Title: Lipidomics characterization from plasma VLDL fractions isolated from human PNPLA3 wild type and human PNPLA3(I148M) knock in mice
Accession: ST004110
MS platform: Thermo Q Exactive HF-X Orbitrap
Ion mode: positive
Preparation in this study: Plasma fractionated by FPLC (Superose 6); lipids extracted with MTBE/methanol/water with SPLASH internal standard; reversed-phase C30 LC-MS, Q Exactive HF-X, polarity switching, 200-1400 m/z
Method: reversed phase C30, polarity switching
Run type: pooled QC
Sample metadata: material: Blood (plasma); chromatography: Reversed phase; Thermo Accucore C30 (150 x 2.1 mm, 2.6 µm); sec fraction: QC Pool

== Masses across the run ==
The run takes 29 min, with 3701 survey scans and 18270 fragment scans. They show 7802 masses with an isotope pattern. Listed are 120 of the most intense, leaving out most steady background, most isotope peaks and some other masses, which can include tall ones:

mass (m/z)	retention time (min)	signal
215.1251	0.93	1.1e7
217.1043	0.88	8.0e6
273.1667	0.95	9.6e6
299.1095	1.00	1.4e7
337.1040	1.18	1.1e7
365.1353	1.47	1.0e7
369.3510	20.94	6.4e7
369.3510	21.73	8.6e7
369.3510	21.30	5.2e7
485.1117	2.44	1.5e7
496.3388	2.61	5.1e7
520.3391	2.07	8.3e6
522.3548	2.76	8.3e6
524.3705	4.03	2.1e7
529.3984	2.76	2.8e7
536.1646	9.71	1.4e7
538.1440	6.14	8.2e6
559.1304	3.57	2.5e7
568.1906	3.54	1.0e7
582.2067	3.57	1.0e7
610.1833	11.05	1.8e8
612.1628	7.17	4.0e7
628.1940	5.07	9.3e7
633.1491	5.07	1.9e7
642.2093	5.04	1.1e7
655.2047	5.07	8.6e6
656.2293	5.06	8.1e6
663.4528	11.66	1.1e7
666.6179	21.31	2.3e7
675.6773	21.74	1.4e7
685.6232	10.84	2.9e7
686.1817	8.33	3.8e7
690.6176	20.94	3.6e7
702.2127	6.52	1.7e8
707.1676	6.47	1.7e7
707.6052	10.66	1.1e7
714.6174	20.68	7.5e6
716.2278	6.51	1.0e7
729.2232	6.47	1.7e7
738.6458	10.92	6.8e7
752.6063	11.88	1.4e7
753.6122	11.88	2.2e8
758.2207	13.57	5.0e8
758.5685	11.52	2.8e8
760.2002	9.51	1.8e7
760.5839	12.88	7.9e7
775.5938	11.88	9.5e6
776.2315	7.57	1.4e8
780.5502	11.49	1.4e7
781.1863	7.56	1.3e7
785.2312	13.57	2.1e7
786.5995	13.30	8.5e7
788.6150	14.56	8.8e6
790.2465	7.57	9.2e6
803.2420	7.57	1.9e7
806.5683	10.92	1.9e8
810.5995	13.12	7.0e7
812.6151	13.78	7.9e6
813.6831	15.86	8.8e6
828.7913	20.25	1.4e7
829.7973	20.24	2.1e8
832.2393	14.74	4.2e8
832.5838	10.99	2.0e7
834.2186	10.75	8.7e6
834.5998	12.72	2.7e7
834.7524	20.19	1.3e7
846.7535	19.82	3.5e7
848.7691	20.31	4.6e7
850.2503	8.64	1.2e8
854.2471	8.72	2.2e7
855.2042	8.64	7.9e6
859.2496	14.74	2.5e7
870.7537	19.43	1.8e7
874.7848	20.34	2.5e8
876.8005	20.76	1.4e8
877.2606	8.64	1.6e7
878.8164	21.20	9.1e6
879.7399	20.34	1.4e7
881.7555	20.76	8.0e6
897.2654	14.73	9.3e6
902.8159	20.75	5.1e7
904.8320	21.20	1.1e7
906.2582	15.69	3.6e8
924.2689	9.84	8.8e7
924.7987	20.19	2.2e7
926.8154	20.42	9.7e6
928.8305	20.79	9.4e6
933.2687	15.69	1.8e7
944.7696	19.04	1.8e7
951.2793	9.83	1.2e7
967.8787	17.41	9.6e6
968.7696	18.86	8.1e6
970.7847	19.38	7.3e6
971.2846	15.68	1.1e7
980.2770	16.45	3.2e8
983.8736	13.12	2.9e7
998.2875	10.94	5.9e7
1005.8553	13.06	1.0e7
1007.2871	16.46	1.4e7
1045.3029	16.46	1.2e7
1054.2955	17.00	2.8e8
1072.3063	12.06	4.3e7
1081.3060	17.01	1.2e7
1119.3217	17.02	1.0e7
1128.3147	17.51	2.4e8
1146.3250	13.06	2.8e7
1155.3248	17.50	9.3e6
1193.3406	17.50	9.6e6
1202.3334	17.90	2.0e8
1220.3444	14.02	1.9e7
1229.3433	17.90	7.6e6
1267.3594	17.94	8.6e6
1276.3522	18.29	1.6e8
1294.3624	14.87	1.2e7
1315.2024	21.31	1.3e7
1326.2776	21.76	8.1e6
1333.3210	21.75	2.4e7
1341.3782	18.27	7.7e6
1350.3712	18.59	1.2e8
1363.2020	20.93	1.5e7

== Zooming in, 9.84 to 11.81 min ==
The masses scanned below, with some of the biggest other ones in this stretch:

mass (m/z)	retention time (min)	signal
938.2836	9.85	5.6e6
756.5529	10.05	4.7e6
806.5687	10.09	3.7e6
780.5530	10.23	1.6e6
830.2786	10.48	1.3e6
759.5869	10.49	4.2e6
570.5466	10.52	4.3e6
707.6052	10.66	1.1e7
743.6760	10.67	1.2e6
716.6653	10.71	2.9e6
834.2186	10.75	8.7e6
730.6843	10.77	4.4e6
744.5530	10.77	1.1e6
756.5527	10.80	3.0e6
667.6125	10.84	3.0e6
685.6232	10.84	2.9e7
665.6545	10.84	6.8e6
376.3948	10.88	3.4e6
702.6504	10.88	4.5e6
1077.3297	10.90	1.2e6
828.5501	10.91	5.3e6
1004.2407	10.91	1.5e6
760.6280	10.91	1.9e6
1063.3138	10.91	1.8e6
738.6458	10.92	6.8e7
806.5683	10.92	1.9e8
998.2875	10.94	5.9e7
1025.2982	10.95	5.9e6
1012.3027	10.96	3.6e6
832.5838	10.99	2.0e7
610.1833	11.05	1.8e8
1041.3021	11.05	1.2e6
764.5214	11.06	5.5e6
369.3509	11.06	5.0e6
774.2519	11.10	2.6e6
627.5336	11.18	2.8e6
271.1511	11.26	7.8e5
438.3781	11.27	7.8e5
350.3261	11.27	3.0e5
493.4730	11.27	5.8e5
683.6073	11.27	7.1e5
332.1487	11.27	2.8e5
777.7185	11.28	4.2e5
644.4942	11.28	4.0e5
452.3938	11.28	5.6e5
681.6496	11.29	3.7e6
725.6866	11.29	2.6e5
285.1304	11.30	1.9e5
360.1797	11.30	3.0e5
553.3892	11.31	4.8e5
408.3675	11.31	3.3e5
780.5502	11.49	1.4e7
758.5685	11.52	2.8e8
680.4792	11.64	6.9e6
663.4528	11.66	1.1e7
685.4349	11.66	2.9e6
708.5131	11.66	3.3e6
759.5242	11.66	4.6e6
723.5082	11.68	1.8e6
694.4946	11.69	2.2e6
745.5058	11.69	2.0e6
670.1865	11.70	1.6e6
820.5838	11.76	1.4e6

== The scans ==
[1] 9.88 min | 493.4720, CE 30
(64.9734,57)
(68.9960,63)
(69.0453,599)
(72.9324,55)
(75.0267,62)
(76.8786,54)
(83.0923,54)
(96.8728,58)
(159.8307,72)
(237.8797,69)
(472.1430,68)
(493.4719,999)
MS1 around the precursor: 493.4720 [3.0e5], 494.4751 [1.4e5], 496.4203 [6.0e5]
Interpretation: Candidate ion formulas, none certain: C31H61N2O2+ 0.20. Small ions: 69.0453 C3H5N2+.

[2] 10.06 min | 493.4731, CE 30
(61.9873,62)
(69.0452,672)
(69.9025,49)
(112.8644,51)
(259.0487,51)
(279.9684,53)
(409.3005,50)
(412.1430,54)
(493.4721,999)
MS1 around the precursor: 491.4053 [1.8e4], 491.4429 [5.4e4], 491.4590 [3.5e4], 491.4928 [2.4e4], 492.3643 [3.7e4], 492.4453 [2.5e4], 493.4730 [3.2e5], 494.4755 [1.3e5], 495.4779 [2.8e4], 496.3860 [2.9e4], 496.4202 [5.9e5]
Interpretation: Candidate ion formulas, none certain: C31H61N2O2+ 0.25. Small ions: 69.0452 C3H5N2+.

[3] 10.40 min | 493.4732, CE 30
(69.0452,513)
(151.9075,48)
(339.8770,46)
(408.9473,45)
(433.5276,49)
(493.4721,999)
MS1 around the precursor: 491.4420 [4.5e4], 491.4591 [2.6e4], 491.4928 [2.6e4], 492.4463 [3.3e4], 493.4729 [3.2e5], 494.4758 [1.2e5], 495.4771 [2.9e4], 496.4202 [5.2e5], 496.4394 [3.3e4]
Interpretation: Candidate ion formulas, none certain: C31H61N2O2+ 0.10. Small ions: 69.0452 C3H5N2+.

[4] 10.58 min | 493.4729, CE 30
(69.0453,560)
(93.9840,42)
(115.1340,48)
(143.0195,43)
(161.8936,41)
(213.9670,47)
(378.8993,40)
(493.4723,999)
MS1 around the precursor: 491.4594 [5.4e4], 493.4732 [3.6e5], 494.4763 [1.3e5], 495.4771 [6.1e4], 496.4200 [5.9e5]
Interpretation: Candidate ion formulas, none certain: C31H61N2O2+ 0.26. Small ions: 69.0453 C3H5N2+.

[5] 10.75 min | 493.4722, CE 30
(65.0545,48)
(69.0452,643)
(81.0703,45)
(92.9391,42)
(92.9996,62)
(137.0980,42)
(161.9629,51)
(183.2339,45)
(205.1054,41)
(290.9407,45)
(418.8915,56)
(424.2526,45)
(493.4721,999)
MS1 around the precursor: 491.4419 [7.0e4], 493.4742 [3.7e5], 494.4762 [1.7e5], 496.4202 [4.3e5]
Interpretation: Candidate ion formulas, none certain: C31H61N2O2+ 0.41. Small ions: 81.0703 C6H9+, 69.0452 C3H5N2+.

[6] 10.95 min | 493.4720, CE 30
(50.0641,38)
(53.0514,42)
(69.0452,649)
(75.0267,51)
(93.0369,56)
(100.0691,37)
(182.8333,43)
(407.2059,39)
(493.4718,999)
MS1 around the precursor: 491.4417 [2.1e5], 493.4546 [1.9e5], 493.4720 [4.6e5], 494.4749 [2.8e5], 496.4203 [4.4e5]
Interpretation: Candidate ion formulas, none certain: C31H61N2O2+ 0.47. Small ions: 69.0452 C3H5N2+.

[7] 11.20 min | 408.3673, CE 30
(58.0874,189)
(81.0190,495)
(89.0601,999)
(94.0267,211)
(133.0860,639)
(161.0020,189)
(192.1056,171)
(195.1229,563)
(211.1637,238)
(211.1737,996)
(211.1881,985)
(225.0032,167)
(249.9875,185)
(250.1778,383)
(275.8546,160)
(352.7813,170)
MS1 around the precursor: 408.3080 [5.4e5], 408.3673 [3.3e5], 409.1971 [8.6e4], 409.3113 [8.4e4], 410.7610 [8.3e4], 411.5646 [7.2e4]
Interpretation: Best ion formula, uncertain: C22H50NO5+. This spectrum alone may not be enough to confirm it. Much of the strong signal is not assigned to this ion. The spectrum may be mixed.

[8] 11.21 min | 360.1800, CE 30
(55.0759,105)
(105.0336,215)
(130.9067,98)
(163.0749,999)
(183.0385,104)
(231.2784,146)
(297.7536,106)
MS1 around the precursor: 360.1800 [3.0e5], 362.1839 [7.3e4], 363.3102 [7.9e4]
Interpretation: Best ion formula, uncertain: C20H26NO5+. Confidence 0.82.
Fragment ions: m/z 105.0336 C7H5O+ | m/z 163.0749 C10H11O2+
Possible structures for C20H22O5 [M+NH4]+ (probability): Di(propylene glycol) dibenzoate, CC(COCC(C)OC(=O)c1ccccc1)OC(=O)c1ccccc1 44% | 2-(2-benzoyloxypropoxy)propyl benzoate, CC(COC(=O)c1ccccc1)OCC(C)OC(=O)c1ccccc1 4% | other 52%

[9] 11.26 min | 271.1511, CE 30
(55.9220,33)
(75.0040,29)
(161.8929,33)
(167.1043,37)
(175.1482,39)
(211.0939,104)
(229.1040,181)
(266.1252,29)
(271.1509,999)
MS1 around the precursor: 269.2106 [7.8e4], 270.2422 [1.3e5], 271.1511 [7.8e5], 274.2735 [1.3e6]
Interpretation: Mass differences fit C3H6 to 229.1040.

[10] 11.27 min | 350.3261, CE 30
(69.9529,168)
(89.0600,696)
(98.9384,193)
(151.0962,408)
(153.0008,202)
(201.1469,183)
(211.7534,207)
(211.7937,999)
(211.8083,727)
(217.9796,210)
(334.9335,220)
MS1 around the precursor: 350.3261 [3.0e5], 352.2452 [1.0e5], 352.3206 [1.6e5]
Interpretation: Best ion formula, uncertain: C19H44NO4+. Much of the strong signal is not assigned to this ion.

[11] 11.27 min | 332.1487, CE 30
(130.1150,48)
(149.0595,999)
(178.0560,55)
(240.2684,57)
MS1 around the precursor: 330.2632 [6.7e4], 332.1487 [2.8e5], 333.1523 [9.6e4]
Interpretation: Ion formula C18H22NO5+; adduct and structure open. Confidence 0.96.
Fragment ions: m/z 149.0595 C9H9O2+

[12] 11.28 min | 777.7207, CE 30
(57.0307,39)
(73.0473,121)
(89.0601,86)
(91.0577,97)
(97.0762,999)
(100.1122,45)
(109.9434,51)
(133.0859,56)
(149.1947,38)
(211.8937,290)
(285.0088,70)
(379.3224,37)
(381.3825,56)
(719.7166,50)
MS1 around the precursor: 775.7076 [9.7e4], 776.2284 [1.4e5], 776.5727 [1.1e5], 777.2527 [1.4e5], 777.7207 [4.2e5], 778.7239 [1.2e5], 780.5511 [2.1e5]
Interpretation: Small ions: 133.0859 C6H13O3+, 97.0762 C5H9N2+, 89.0601 C4H9O2+.

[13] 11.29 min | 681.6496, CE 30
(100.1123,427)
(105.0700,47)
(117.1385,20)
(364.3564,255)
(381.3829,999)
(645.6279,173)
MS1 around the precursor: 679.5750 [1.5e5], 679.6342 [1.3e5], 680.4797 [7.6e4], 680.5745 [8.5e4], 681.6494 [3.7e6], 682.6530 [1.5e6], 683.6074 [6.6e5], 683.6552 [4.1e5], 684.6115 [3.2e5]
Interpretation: Ion formula C42H85N2O4+; adduct and structure open.

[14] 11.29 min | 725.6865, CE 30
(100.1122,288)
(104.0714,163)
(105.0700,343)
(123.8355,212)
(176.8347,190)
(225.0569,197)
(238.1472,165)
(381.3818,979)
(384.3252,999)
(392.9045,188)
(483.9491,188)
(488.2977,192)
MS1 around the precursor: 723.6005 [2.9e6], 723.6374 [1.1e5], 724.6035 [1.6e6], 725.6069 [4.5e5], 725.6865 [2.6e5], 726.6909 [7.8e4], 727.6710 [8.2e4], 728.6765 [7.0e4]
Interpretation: Small ions: 105.0700 C8H9+, 100.1122 C6H14N+. The spectrum may be mixed.

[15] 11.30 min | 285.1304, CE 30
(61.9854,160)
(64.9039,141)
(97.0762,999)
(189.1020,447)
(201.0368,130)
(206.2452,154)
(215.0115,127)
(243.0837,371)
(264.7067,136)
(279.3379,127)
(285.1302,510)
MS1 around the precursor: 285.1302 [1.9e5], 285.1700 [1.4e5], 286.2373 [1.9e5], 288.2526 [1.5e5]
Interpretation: Mass differences fit C3H6 to 243.0837.

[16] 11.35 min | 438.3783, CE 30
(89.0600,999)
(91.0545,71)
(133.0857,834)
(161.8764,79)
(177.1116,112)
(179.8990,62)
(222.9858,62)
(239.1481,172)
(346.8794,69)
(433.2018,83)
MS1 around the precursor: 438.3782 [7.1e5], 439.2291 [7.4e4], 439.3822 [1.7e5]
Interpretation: Ion C23H52NO6+, likely [M+NH4]+ of C23H48O6; structure open. Confidence 0.87. Likely class: Organooxygen compounds.
Fragment ions: m/z 91.0545 C7H7+
Possible structures for C23H48O6 [M+NH4]+ (probability): 2-[2-[2-[2-(2-tridecoxyethoxy)ethoxy]ethoxy]ethoxy]ethanol, CCCCCCCCCCCCCOCCOCCOCCOCCOCCO 13% | CCCCCCCCCCCC(C)OCCOCCOCCOCCOCCO (in silico) 8% | CCCCCCCC(CCCCC)OCCOCCOCCOCCOCCO 3% | other 76%

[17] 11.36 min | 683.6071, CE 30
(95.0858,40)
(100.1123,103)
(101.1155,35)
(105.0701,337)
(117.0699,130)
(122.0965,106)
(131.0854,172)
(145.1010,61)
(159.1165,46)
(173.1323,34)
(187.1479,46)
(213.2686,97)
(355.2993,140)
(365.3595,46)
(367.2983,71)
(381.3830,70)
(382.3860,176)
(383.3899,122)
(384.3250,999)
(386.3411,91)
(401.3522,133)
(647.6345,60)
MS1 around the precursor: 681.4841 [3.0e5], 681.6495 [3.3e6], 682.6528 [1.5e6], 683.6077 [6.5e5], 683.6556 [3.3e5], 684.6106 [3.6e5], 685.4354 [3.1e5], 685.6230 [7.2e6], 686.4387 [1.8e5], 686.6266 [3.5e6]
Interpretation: Small ions: 145.1010 C11H13+, 131.0854 C10H11+, 122.0965 C8H12N+, 117.0699 C9H9+, 105.0701 C8H9+, 100.1123 C6H14N+.

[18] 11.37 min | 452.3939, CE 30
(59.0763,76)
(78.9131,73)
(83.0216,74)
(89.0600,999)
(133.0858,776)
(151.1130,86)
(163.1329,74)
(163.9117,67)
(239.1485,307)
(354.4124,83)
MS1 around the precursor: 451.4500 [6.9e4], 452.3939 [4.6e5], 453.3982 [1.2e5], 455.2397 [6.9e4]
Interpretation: Tentatively CCCCCCCCCCCCCCOCCOCCOCCOCCOCCO or a related isomer (C24H50O6, [M+NH4]+). Confidence 0.52. Likely class: Organooxygen compounds.
Fragment ions: m/z 163.1329 C8H19O3+ | m/z 239.1485 C10H23O6+
Possible structures for C24H50O6 [M+NH4]+ (probability): CCCCCCCCCCCCCCOCCOCCOCCOCCOCCO 42% | other 58%

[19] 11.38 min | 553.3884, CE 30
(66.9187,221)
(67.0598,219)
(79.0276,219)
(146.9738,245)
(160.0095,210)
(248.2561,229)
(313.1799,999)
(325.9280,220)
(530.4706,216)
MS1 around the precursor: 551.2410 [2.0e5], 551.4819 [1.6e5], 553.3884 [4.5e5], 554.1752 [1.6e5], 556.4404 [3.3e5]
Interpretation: Ion formula C30H58NaO5S+; adduct and structure open. Another ion of the same compound would help confirm this. Much of the strong signal is not assigned to this ion.

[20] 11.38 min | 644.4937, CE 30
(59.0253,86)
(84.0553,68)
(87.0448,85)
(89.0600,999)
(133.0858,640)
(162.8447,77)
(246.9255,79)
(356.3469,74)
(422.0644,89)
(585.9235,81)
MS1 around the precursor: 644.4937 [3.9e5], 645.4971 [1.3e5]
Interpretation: Tentatively CCCCCCCCCCCCOCCOCCOCCOCCOCCOCCOCCOCCOCCOCCO or a related isomer (C32H66O11, [M+NH4]+). Confidence 0.51. Likely class: Organooxygen compounds.
Fragment ions: m/z 87.0448 C4H7O2+ | m/z 89.0600 C4H9O2+ | m/z 133.0858 C6H13O3+
Possible structures for C32H66O11 [M+NH4]+ (probability): CCCCCCCCCCCCOCCOCCOCCOCCOCCOCCOCCOCCOCCOCCO 36% | other 64%

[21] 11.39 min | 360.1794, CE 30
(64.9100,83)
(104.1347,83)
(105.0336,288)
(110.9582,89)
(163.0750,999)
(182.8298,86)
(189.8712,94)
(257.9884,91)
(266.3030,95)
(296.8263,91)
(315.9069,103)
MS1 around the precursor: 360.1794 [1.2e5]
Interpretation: Best ion formula, uncertain: C20H26NO5+. A better scan would help confirm this. Confidence 0.81.
Fragment ions: m/z 105.0336 C7H5O+ | m/z 163.0750 C10H11O2+
Possible structures for C20H22O5 [M+NH4]+ (probability): Di(propylene glycol) dibenzoate, CC(COCC(C)OC(=O)c1ccccc1)OC(=O)c1ccccc1 32% | 2-(2-benzoyloxypropoxy)propyl benzoate, CC(COC(=O)c1ccccc1)OCC(C)OC(=O)c1ccccc1 3% | other 65%

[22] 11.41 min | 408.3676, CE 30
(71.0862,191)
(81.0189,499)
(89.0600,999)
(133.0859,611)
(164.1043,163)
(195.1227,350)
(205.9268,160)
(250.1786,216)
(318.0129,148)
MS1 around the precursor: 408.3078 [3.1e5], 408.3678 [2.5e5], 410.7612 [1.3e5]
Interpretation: Best ion formula, uncertain: C22H50NO5+. This spectrum alone may not be enough to confirm it. Confidence 0.70. The spectrum may be mixed.
Fragment ions: m/z 71.0862 C5H11+ | m/z 195.1227 C8H19O5+
Possible structures for C22H46O5 [M+NH4]+ (probability): 2-[2-[2-(2-tetradecoxyethoxy)ethoxy]ethoxy]ethanol, CCCCCCCCCCCCCCOCCOCCOCCOCCO 19% | other 81%

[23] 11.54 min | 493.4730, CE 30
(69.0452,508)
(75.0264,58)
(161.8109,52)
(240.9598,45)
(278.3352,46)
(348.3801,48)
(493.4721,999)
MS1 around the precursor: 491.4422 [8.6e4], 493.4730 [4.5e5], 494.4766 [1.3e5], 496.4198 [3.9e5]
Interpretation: Candidate ion formulas, none certain: C31H61N2O2+ 0.25. Small ions: 69.0452 C3H5N2+.

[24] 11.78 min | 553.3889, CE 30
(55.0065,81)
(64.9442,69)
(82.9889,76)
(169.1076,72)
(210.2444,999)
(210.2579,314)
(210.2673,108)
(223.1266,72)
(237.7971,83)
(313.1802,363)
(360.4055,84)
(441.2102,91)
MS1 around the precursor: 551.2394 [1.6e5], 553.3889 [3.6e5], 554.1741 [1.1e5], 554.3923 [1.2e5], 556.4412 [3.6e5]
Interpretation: Ion formula C30H58NaO5S+; adduct and structure open. Another ion of the same compound would help confirm this. Much of the strong signal is not assigned to this ion.

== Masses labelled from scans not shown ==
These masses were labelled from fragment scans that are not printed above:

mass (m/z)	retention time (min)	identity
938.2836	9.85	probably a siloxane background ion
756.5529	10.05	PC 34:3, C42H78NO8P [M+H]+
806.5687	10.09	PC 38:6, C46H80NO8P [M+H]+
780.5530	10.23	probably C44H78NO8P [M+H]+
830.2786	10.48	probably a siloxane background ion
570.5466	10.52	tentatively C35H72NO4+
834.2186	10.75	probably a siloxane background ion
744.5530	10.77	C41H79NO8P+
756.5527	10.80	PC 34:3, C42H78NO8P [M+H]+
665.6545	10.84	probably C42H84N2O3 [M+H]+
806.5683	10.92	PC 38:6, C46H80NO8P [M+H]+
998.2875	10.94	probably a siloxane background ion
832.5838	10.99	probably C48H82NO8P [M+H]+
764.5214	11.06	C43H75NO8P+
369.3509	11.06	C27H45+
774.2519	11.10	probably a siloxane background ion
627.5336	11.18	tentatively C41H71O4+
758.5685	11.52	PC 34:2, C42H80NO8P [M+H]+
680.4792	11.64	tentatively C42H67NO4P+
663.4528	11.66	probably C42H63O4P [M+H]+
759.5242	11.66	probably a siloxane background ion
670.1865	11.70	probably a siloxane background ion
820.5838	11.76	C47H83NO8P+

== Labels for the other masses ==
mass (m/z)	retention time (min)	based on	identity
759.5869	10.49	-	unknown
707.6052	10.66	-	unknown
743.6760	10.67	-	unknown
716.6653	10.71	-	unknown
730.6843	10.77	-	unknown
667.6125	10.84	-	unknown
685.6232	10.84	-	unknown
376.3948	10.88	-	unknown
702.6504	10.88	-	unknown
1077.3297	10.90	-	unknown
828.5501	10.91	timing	probably [M+Na]+ of the molecule that gives 806.5683 (PC 38:6)
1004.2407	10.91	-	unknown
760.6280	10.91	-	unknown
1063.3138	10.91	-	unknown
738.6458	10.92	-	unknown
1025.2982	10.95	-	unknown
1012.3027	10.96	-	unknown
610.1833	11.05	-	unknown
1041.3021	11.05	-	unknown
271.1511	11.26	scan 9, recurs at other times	unknown (perhaps background, or a peak's tail)
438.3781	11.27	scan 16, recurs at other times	probably C23H48O6 [M+NH4]+ (perhaps background, or a peak's tail)
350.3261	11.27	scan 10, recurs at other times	tentatively C19H44NO4+ (the spectrum may be mixed) (perhaps background, or a peak's tail)
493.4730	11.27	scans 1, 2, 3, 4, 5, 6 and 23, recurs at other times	unknown (perhaps background, or a peak's tail)
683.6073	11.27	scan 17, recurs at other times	unknown (perhaps background, or a peak's tail)
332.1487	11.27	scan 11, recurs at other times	C18H22NO5+ (perhaps background, or a peak's tail)
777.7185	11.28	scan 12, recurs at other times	unknown (perhaps background, or a peak's tail)
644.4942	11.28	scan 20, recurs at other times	tentatively CCCCCCCCCCCCOCCOCCOCCOCCOCCOCCOCCOCCOCCOCCO or an isomer, C32H66O11 [M+NH4]+, usually a lab contaminant (perhaps background, or a peak's tail)
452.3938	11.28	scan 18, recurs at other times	tentatively CCCCCCCCCCCCCCOCCOCCOCCOCCOCCO or an isomer, C24H50O6 [M+NH4]+, usually a lab contaminant (perhaps background, or a peak's tail)
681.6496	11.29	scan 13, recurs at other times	probably C42H85N2O4+ (perhaps background, or a peak's tail)
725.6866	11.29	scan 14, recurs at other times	unknown (perhaps background, or a peak's tail)
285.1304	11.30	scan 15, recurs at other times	unknown (perhaps background, or a peak's tail)
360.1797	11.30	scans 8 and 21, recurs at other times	tentatively C20H26NO5+ (perhaps background, or a peak's tail)
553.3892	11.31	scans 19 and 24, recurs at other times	probably C30H58NaO5S+ (the spectrum may be mixed) (perhaps background, or a peak's tail)
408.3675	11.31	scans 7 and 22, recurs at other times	tentatively C22H50NO5+ (the spectrum may be mixed) (perhaps background, or a peak's tail)
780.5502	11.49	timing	probably [M+Na]+ of the molecule that gives 758.5685 (PC 34:2)
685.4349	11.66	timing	probably [M+Na]+ of the molecule that gives 663.4528 (C42H63O4P)
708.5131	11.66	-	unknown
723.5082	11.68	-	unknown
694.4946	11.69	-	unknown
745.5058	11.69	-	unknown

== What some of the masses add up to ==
- At 10.92 min, 2 masses probably come from one molecule, PC 38:6 (C46H80NO8P): 806.5683 [M+H]+ and 828.5501 [M+Na]+.
- At 11.52 min, 2 masses probably come from one molecule, PC 34:2 (C42H80NO8P): 758.5685 [M+H]+ and 780.5502 [M+Na]+.
- At 11.66 min, 2 masses probably come from one molecule, C42H63O4P: 663.4528 [M+H]+ and 685.4349 [M+Na]+.